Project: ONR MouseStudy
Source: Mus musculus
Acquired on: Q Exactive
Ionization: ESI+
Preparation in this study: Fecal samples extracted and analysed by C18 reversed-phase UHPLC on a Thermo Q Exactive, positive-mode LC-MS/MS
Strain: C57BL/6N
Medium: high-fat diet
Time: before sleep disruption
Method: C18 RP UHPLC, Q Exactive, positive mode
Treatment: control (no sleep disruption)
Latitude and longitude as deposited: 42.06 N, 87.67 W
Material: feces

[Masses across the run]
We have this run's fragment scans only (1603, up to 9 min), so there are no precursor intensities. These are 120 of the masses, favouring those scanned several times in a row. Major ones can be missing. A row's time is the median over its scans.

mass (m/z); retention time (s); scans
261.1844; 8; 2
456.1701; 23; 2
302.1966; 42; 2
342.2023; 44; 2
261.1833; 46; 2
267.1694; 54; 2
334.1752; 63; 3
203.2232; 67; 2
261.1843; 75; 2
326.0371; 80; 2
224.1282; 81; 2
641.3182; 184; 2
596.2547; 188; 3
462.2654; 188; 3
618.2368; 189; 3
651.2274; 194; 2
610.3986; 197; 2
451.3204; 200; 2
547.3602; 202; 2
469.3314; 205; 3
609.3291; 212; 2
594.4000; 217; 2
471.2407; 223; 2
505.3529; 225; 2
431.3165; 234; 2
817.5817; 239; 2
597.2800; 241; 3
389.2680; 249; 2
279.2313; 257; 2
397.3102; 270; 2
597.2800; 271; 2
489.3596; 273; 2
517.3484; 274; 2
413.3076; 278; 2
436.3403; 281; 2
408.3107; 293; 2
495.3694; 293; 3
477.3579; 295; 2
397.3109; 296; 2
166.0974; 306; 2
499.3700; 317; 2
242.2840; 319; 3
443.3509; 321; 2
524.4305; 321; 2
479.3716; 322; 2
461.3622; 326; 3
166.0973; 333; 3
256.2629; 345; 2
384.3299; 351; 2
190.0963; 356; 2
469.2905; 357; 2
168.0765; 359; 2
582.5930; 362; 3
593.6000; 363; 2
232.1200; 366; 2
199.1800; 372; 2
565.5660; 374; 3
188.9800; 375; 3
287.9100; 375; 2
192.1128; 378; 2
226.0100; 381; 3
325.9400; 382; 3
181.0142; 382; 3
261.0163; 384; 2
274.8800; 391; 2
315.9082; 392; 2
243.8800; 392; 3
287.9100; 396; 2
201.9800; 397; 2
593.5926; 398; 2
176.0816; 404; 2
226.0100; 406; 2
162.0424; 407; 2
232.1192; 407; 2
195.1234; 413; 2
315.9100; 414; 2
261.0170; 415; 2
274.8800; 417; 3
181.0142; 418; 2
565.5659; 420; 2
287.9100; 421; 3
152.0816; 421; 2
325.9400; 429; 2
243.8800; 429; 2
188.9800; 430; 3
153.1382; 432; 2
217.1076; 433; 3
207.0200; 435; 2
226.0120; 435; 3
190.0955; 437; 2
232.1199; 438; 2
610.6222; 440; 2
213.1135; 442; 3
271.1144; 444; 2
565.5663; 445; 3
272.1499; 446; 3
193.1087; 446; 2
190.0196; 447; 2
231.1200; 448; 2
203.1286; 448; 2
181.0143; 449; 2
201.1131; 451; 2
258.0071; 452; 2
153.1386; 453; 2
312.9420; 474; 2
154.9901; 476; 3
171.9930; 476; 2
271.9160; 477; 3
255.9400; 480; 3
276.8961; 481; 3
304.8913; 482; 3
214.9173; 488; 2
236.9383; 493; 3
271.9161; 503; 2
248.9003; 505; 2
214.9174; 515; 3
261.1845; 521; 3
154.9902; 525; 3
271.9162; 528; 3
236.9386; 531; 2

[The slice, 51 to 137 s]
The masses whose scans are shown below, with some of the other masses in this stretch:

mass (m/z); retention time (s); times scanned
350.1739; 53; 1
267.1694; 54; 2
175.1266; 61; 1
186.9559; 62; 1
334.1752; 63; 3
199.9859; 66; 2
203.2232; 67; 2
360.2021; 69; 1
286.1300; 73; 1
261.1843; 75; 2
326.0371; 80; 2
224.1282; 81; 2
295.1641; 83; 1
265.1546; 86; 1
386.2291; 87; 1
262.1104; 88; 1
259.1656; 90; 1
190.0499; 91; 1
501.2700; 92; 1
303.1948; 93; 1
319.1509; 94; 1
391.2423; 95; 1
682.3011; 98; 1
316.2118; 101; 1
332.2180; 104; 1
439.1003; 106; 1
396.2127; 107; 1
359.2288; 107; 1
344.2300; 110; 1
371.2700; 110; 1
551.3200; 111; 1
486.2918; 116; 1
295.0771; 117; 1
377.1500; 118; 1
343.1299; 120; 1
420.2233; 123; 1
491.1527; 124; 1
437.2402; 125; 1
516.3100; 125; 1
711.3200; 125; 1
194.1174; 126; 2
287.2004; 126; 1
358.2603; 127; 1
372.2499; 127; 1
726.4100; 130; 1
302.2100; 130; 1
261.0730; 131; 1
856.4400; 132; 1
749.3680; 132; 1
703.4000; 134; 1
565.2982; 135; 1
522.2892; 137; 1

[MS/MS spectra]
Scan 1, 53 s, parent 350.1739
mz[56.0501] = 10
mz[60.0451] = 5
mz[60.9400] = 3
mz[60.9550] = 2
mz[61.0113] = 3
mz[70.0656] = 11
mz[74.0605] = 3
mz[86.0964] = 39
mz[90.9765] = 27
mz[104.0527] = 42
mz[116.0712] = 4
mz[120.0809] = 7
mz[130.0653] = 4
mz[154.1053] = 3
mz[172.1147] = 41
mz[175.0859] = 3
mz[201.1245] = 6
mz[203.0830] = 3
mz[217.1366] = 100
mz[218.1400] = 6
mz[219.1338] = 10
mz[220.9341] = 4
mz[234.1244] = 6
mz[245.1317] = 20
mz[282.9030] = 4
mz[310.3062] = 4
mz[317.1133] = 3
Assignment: [M+H]+ of C14H27N3O5S; a weak lead is Met-Leu-Ser, CSCCC(N)C(=O)NC(CC(C)C)C(=O)NC(CO)C(=O)O or something close to it. Estimated probability 0.51. Likely class: Polypeptides.
Ranked candidates for C14H27N3O5S [M+H]+: Met-Leu-Ser, CSCCC(N)C(=O)NC(CC(C)C)C(=O)NC(CO)C(=O)O 0.08; Met-Ile-Ser, CCC(C)C(NC(=O)C(N)CCSC)C(=O)NC(CO)C(=O)O 0.04; other 0.88
Annotated peaks: 245.1317: C11H21N2O2S+; 234.1244: C12H16N3O2+; 219.1338: C9H19N2O4+; 217.1366: C10H21N2OS+; 201.1245: C9H17N2O3+; 172.1147: C9H18NS+; 120.0809: C8H10N+; 104.0527: C4H10NS+; 86.0964: C5H12N+; 70.0656: C4H8N+; 60.0451: C2H6NO+; 56.0501: C3H6N+

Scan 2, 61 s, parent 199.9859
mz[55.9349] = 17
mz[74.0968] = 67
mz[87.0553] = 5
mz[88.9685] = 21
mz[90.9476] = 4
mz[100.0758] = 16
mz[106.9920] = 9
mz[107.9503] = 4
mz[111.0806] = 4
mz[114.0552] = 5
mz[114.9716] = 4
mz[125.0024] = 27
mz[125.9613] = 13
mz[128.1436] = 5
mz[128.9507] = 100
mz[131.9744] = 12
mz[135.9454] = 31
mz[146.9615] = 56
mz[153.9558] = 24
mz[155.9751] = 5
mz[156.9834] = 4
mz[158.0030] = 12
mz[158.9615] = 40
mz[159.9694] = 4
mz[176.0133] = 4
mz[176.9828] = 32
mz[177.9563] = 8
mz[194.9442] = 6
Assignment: Likely inorganic or metal-containing ion. Estimated probability 0.80.

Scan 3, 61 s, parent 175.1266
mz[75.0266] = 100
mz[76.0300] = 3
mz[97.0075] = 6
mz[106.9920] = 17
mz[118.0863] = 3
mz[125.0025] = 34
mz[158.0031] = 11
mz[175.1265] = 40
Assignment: Ion C8H19N2S+, likely [M+H]+ of C8H18N2S; structure open. Estimated probability 0.73.
Ranked candidates for C8H18N2S [M+H]+: N-(2-methylsulfanylethyl)piperidin-4-amine, CSCCNC1CCNCC1 0.39; other 0.61
Annotated peaks: 175.1265: C8H19N2S+ (precursor); 75.0266: C3H7S+

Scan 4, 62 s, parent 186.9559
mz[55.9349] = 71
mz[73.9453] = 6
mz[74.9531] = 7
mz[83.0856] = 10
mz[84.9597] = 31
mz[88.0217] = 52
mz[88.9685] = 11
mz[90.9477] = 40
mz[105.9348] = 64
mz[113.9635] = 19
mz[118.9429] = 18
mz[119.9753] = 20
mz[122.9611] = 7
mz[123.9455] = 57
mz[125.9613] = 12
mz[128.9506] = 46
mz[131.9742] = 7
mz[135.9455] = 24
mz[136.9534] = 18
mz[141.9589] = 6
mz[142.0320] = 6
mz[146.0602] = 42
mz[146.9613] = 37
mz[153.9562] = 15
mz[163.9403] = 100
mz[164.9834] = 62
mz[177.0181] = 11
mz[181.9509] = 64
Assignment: Likely inorganic or metal-containing ion. Estimated probability 0.80.

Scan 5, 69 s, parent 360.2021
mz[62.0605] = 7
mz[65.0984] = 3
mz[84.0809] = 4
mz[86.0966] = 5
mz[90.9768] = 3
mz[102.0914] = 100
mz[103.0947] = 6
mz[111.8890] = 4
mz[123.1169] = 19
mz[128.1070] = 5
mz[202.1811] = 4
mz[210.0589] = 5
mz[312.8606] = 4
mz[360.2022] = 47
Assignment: Ion C17H30NO7+, likely [M+H]+ of C17H29NO7; structure open. Estimated probability 0.90.
Ranked candidates for C17H29NO7 [M+H]+: CC1(C)CC(OC(=O)CC(CC(=O)O)C(=O)O)CC(C)(C)N1CCO (in silico) 0.13; other 0.87
Annotated peaks: 360.2022: C17H30NO7+ (precursor); 128.1070: C7H14NO+; 123.1169: C9H15+; 102.0914: C5H12NO+; 86.0966: C5H12N+; 84.0809: C5H10N+; 62.0605: C2H8NO+

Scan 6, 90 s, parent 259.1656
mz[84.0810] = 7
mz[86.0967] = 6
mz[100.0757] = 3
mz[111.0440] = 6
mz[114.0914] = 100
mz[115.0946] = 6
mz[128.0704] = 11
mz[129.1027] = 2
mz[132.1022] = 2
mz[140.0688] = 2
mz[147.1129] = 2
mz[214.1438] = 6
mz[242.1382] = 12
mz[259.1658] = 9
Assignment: Composition C12H23N2O4+; not identified further. Estimated probability 1.00. Likely class: Fatty Acyls.
Annotated peaks: 259.1658: C12H23N2O4+ (precursor); 242.1382: C12H20NO4+ (NH3 lost); 214.1438: C11H20NO3+ (CH3NO lost); 128.0704: C6H10NO2+; 114.0914: C6H12NO+; 111.0440: C6H7O2+; 86.0967: C5H12N+; 84.0810: C5H10N+

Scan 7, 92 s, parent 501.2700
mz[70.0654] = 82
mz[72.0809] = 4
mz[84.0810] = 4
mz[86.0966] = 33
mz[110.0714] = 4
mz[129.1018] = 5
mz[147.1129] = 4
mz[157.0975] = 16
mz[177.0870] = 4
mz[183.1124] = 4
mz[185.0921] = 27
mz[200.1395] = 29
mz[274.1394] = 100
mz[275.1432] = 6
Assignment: Small ions: 86.0966 C5H12N+, 70.0654 C4H8N+. Often a marker: 86.0966 (leucine or isoleucine immonium), 70.0654 (proline immonium); isomers are possible.

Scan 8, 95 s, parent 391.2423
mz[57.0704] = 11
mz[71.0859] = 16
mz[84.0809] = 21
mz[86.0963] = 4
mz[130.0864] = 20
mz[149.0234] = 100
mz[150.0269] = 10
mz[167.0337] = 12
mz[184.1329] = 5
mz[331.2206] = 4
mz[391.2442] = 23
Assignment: Small ions: 84.0809 C5H10N+, 71.0859 C5H11+, 57.0704 C4H9+. Often a marker: 84.0809 (lysine or pipecolate immonium); isomers are possible.

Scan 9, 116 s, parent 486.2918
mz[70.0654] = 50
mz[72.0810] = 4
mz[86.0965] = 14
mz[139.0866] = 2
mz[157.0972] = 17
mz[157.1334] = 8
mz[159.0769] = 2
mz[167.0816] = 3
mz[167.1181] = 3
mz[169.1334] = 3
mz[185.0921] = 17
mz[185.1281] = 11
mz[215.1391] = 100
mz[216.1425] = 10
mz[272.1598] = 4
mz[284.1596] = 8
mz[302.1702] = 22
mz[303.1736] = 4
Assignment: Ion C22H40N5O7+, likely [M+H]+ of C22H39N5O7; structure open. Estimated probability 1.00. Likely class: Polypeptides.
Ranked candidates for C22H39N5O7 [M+H]+: CC(C)CC(NC(=O)C(C)N)C(=O)NC(CO)C(=O)N1CCCC1C(=O)NC(C(=O)O)C(C)C (in silico) 0.06; CC(C)CC(N)C(=O)NC(C)C(=O)NC(CO)C(=O)N1CCCC1C(=O)NC(C(=O)O)C(C)C (in silico) 0.06; other 0.88
Annotated peaks: 302.1702: C13H24N3O5+; 284.1596: C13H22N3O4+; 215.1391: C10H19N2O3+; 185.1281: C9H17N2O2+; 185.0921: C8H13N2O3+; 157.1334: C8H17N2O+; 157.0972: C7H13N2O2+; 86.0965: C5H12N+; 72.0810: C4H10N+; 70.0654: C4H8N+

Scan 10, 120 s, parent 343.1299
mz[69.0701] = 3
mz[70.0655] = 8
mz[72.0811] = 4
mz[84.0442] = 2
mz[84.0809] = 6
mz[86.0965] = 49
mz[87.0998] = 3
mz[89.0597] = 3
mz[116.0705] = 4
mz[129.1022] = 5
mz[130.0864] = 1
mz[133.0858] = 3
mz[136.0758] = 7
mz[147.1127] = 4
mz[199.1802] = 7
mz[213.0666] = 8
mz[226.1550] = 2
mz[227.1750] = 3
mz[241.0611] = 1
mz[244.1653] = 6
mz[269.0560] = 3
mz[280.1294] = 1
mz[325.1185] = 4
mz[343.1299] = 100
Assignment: Small ions: 116.0705 C5H10NO2+, 89.0597 C4H9O2+, 86.0965 C5H12N+, 84.0809 C5H10N+, 72.0811 C4H10N+, 70.0655 C4H8N+, 69.0701 C5H9+. Often a marker: 86.0965 (leucine or isoleucine immonium), 70.0655 (proline immonium); isomers are possible. Formula candidates: C13H24N2NaO5S+, score 0.14.

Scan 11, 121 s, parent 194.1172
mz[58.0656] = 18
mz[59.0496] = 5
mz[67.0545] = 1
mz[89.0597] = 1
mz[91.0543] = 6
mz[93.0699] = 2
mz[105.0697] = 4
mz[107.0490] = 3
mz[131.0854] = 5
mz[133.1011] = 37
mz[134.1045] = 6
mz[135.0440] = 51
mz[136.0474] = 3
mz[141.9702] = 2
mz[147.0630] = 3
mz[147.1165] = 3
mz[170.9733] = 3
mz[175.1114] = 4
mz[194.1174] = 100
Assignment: Composition C11H16NO2+; not identified further. Estimated probability 0.99.
Ranked candidates for C11H16NO2 [M]+: (4-carboxyphenyl)methyl-trimethylazanium, C[N+](C)(C)Cc1ccc(C(=O)O)cc1 0.23; other 0.77
Annotated peaks: 194.1174: C11H16NO2+ (precursor); 135.0440: C8H7O2+ (C3H9N lost); 133.1011: C10H13+ (CH3NO2 lost); 131.0854: C10H11+ (CH5NO2 lost); 107.0490: C7H7O+ (C4H9NO lost); 105.0697: C8H9+ (C3H7NO2 lost); 91.0543: C7H7+; 59.0496: C3H7O+; 58.0656: C3H8N+

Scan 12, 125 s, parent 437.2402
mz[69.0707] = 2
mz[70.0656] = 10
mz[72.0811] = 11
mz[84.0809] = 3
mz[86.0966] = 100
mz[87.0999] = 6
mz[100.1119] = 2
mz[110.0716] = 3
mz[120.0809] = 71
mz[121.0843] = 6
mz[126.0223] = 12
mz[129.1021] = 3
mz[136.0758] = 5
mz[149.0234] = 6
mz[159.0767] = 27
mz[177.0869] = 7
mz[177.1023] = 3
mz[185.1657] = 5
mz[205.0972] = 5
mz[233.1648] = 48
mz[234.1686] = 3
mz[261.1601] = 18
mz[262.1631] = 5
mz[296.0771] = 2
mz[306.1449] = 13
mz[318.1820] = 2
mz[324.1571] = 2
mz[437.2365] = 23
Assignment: Ion C21H33N4O6+, likely [M+H]+ of C21H32N4O6; structure open. Estimated probability 0.97. Likely class: Polypeptides.
Ranked candidates for C21H32N4O6 [M+H]+: CC(C)CC(NC(=O)C(N)Cc1ccccc1)C(=O)NC(C)C(=O)NC(CO)C(=O)O (in silico) 0.13; CCC(C)C(NC(=O)C(N)Cc1ccccc1)C(=O)NC(C)C(=O)NC(CO)C(=O)O (in silico) 0.04; other 0.83
Annotated peaks: 437.2365: C21H33N4O6+ (precursor); 306.1449: C15H20N3O4+; 261.1601: C15H21N2O2+; 233.1648: C14H21N2O+; 205.0972: C11H13N2O2+; 185.1657: C10H21N2O+; 177.0869: C6H13N2O4+; 159.0767: C6H11N2O3+; 149.0234: C8H5O3+; 136.0758: C8H10NO+; 120.0809: C8H10N+; 86.0966: C5H12N+; 72.0811: C4H10N+; 70.0656: C4H8N+

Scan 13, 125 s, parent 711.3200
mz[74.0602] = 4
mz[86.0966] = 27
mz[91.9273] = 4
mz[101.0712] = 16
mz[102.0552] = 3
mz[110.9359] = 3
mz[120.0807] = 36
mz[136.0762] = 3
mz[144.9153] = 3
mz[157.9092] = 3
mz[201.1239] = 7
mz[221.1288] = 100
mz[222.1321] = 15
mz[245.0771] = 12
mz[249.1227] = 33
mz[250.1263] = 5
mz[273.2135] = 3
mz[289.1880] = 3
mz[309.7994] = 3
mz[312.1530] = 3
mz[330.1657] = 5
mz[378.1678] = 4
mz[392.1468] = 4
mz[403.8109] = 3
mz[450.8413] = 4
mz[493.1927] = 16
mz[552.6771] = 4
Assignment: Ion C31H47N6O13+, likely [M+H]+ of C31H46N6O13; structure open. Estimated probability 0.94. Likely class: Carboxylic acids and derivatives.
Annotated peaks: 392.1468: C18H22N3O7+; 330.1657: C14H24N3O6+; 249.1227: C13H17N2O3+; 221.1288: C12H17N2O2+; 201.1239: C9H17N2O3+; 120.0807: C8H10N+; 101.0712: C4H9N2O+; 86.0966: C5H12N+

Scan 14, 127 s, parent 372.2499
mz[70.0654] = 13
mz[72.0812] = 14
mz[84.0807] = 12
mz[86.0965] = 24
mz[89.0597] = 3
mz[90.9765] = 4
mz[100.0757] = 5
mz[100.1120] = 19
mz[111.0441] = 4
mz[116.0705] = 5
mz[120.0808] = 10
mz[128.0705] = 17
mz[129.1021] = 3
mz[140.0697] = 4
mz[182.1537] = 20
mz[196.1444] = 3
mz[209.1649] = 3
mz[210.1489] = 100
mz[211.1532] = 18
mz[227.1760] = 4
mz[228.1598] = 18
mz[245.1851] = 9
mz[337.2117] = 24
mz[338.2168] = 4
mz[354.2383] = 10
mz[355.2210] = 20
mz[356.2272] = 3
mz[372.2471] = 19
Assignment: Ion formula probably C18H34N3O5+. Estimated probability 0.67.
Ranked candidates for C18H33N3O5 [M+H]+: NC(=O)CCCCC(=O)NCCCCCCNC(=O)CCCCC(=O)O (in silico) 0.14; other 0.86
Annotated peaks: 372.2471: C18H34N3O5+ (precursor); 355.2210: C18H31N2O5+ (NH3 lost); 354.2383: C18H32N3O4+ (H2O lost); 337.2117: C18H29N2O4+ (H2O + NH3 lost); 245.1851: C12H25N2O3+; 228.1598: C12H22NO3+; 227.1760: C12H23N2O2+; 210.1489: C12H20NO2+; 182.1537: C11H20NO+; 140.0697: C7H10NO2+; 128.0705: C6H10NO2+; 120.0808: C8H10N+; 116.0705: C5H10NO2+; 111.0441: C6H7O2+; 100.1120: C6H14N+; 100.0757: C5H10NO+; 86.0965: C5H12N+; 84.0807: C5H10N+; 72.0812: C4H10N+; 70.0654: C4H8N+

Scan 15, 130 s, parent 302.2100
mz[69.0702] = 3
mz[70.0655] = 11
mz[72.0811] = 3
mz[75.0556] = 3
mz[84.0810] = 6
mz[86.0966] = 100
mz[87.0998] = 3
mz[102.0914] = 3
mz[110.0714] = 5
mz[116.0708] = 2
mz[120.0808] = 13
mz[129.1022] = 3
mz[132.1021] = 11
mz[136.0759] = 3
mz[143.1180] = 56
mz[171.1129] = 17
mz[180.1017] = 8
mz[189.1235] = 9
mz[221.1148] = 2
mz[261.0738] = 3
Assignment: Ion C14H28N3O4+, likely [M+H]+ of C14H27N3O4; structure open. Estimated probability 0.96.
Ranked candidates for C14H27N3O4 [M+H]+: Gly-Ile-Ile, CCC(C)C(NC(=O)C(NC(=O)CN)C(C)CC)C(=O)O 0.17; Gly-Leu-Ile, CCC(C)C(NC(=O)C(CC(C)C)NC(=O)CN)C(=O)O 0.05; Gly-Ile-Leu, CCC(C)C(NC(=O)CN)C(=O)NC(CC(C)C)C(=O)O 0.04; other 0.74
Annotated peaks: 189.1235: C8H17N2O3+; 171.1129: C8H15N2O2+; 143.1180: C7H15N2O+; 132.1021: C6H14NO2+; 120.0808: C8H10N+; 110.0714: C5H8N3+; 86.0966: C5H12N+; 84.0810: C5H10N+; 70.0655: C4H8N+

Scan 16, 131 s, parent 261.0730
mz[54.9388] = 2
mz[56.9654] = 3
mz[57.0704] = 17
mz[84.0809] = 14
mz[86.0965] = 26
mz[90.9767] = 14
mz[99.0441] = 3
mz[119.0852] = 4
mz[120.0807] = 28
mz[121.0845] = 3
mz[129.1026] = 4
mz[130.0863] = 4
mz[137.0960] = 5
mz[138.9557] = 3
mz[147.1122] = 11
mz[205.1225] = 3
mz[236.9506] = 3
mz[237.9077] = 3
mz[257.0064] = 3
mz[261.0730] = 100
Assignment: Small ions: 119.0852 C9H11+, 86.0965 C5H12N+, 84.0809 C5H10N+, 57.0704 C4H9+. Often a marker: 86.0965 (leucine or isoleucine immonium), 84.0809 (lysine or pipecolate immonium); isomers are possible. Formula candidates: C10H17N2O2S2+, score 0.33.

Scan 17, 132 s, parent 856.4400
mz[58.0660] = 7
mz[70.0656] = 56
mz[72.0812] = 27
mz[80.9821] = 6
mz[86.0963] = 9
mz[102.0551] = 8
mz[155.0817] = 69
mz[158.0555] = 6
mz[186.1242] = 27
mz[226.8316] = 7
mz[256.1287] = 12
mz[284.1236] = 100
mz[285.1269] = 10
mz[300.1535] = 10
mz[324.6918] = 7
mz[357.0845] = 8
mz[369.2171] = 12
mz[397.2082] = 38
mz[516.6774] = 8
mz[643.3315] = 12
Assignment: Ion C37H62N9O14+, likely [M+H]+ of C37H61N9O14; structure open. Estimated probability 0.94.
Annotated peaks: 186.1242: C8H16N3O2+; 158.0555: C5H8N3O3+; 155.0817: C7H11N2O2+; 102.0551: C4H8NO2+; 86.0963: C5H12N+; 72.0812: C4H10N+; 70.0656: C4H8N+; 58.0660: C3H8N+

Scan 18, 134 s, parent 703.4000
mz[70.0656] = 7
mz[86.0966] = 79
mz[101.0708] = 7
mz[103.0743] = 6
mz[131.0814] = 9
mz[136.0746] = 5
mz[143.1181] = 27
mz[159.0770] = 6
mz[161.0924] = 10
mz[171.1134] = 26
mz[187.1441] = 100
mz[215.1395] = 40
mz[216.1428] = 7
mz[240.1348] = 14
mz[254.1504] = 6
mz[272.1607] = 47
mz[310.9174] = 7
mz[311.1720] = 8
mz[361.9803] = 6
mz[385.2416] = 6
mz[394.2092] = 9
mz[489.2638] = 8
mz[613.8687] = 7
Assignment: Small ions: 101.0708 C4H9N2O+, 86.0966 C5H12N+, 70.0656 C4H8N+. Often a marker: 86.0966 (leucine or isoleucine immonium); isomers are possible.

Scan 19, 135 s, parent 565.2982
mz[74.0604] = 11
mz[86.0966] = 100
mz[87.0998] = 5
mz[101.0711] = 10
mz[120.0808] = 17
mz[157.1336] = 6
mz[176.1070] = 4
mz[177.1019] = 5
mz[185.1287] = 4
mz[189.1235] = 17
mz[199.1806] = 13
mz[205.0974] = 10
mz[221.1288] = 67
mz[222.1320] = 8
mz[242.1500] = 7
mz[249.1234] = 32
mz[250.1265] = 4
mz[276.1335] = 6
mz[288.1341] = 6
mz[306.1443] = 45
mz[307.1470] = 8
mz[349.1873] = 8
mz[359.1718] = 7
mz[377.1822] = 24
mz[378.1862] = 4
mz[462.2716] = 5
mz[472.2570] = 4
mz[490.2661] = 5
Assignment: Ion C26H41N6O8+, likely [M+H]+ of C26H40N6O8; structure open. Estimated probability 0.94. Likely class: Polypeptides.
Annotated peaks: 490.2661: C24H36N5O6+ (C2H5NO2 lost); 462.2716: C23H36N5O5+; 377.1822: C18H25N4O5+; 306.1443: C15H20N3O4+; 288.1341: C15H18N3O3+; 276.1335: C14H18N3O3+; 249.1234: C13H17N2O3+; 242.1500: C11H20N3O3+; 221.1288: C12H17N2O2+; 205.0974: C11H13N2O2+; 199.1806: C11H23N2O+; 189.1235: C8H17N2O3+; 177.1019: C10H13N2O+; 176.1070: C11H14NO+; 157.1336: C8H17N2O+; 120.0808: C8H10N+; 101.0711: C4H9N2O+; 86.0966: C5H12N+; 74.0604: C3H8NO+

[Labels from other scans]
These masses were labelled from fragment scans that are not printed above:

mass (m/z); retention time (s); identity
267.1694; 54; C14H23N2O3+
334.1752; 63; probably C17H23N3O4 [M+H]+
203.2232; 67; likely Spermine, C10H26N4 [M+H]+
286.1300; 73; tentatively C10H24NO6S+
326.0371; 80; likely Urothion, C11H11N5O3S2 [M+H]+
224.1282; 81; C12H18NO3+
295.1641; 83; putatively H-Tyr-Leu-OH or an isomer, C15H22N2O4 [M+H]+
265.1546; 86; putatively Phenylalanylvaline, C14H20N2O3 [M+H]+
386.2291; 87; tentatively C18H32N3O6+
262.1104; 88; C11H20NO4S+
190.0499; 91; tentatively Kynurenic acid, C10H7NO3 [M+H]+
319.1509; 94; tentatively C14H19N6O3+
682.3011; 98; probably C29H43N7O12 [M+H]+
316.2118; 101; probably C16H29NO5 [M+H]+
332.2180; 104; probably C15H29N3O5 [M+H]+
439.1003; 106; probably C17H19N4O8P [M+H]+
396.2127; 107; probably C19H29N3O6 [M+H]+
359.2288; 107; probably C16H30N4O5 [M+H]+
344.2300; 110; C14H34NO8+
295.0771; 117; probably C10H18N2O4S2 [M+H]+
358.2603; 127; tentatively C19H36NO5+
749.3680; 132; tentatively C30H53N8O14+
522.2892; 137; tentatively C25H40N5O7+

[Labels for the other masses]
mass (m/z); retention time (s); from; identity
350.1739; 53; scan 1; tentatively Met-Leu-Ser or an isomer, C14H27N3O5S [M+H]+
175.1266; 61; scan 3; probably C8H18N2S [M+H]+
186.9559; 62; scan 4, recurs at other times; probably an inorganic or metal-containing ion (perhaps background, or a peak's tail)
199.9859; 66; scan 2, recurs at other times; probably an inorganic or metal-containing ion (perhaps background, or a peak's tail)
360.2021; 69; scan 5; probably C17H29NO7 [M+H]+
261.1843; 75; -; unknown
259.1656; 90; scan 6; C12H23N2O4+
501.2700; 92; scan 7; unknown
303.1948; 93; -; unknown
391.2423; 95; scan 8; unknown
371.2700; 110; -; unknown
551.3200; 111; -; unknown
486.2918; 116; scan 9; probably C22H39N5O7 [M+H]+
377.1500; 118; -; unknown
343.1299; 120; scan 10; unknown
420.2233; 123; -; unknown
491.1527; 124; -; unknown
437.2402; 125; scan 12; probably C21H32N4O6 [M+H]+
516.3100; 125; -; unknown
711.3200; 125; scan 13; probably C31H46N6O13 [M+H]+
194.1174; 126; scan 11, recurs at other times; C11H16NO2+ (perhaps background, or a peak's tail)
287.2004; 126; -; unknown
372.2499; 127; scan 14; tentatively C18H34N3O5+
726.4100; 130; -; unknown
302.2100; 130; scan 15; probably C14H27N3O4 [M+H]+
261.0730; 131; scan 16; unknown
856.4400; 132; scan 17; probably C37H61N9O14 [M+H]+
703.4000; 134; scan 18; unknown
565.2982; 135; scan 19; probably C26H40N6O8 [M+H]+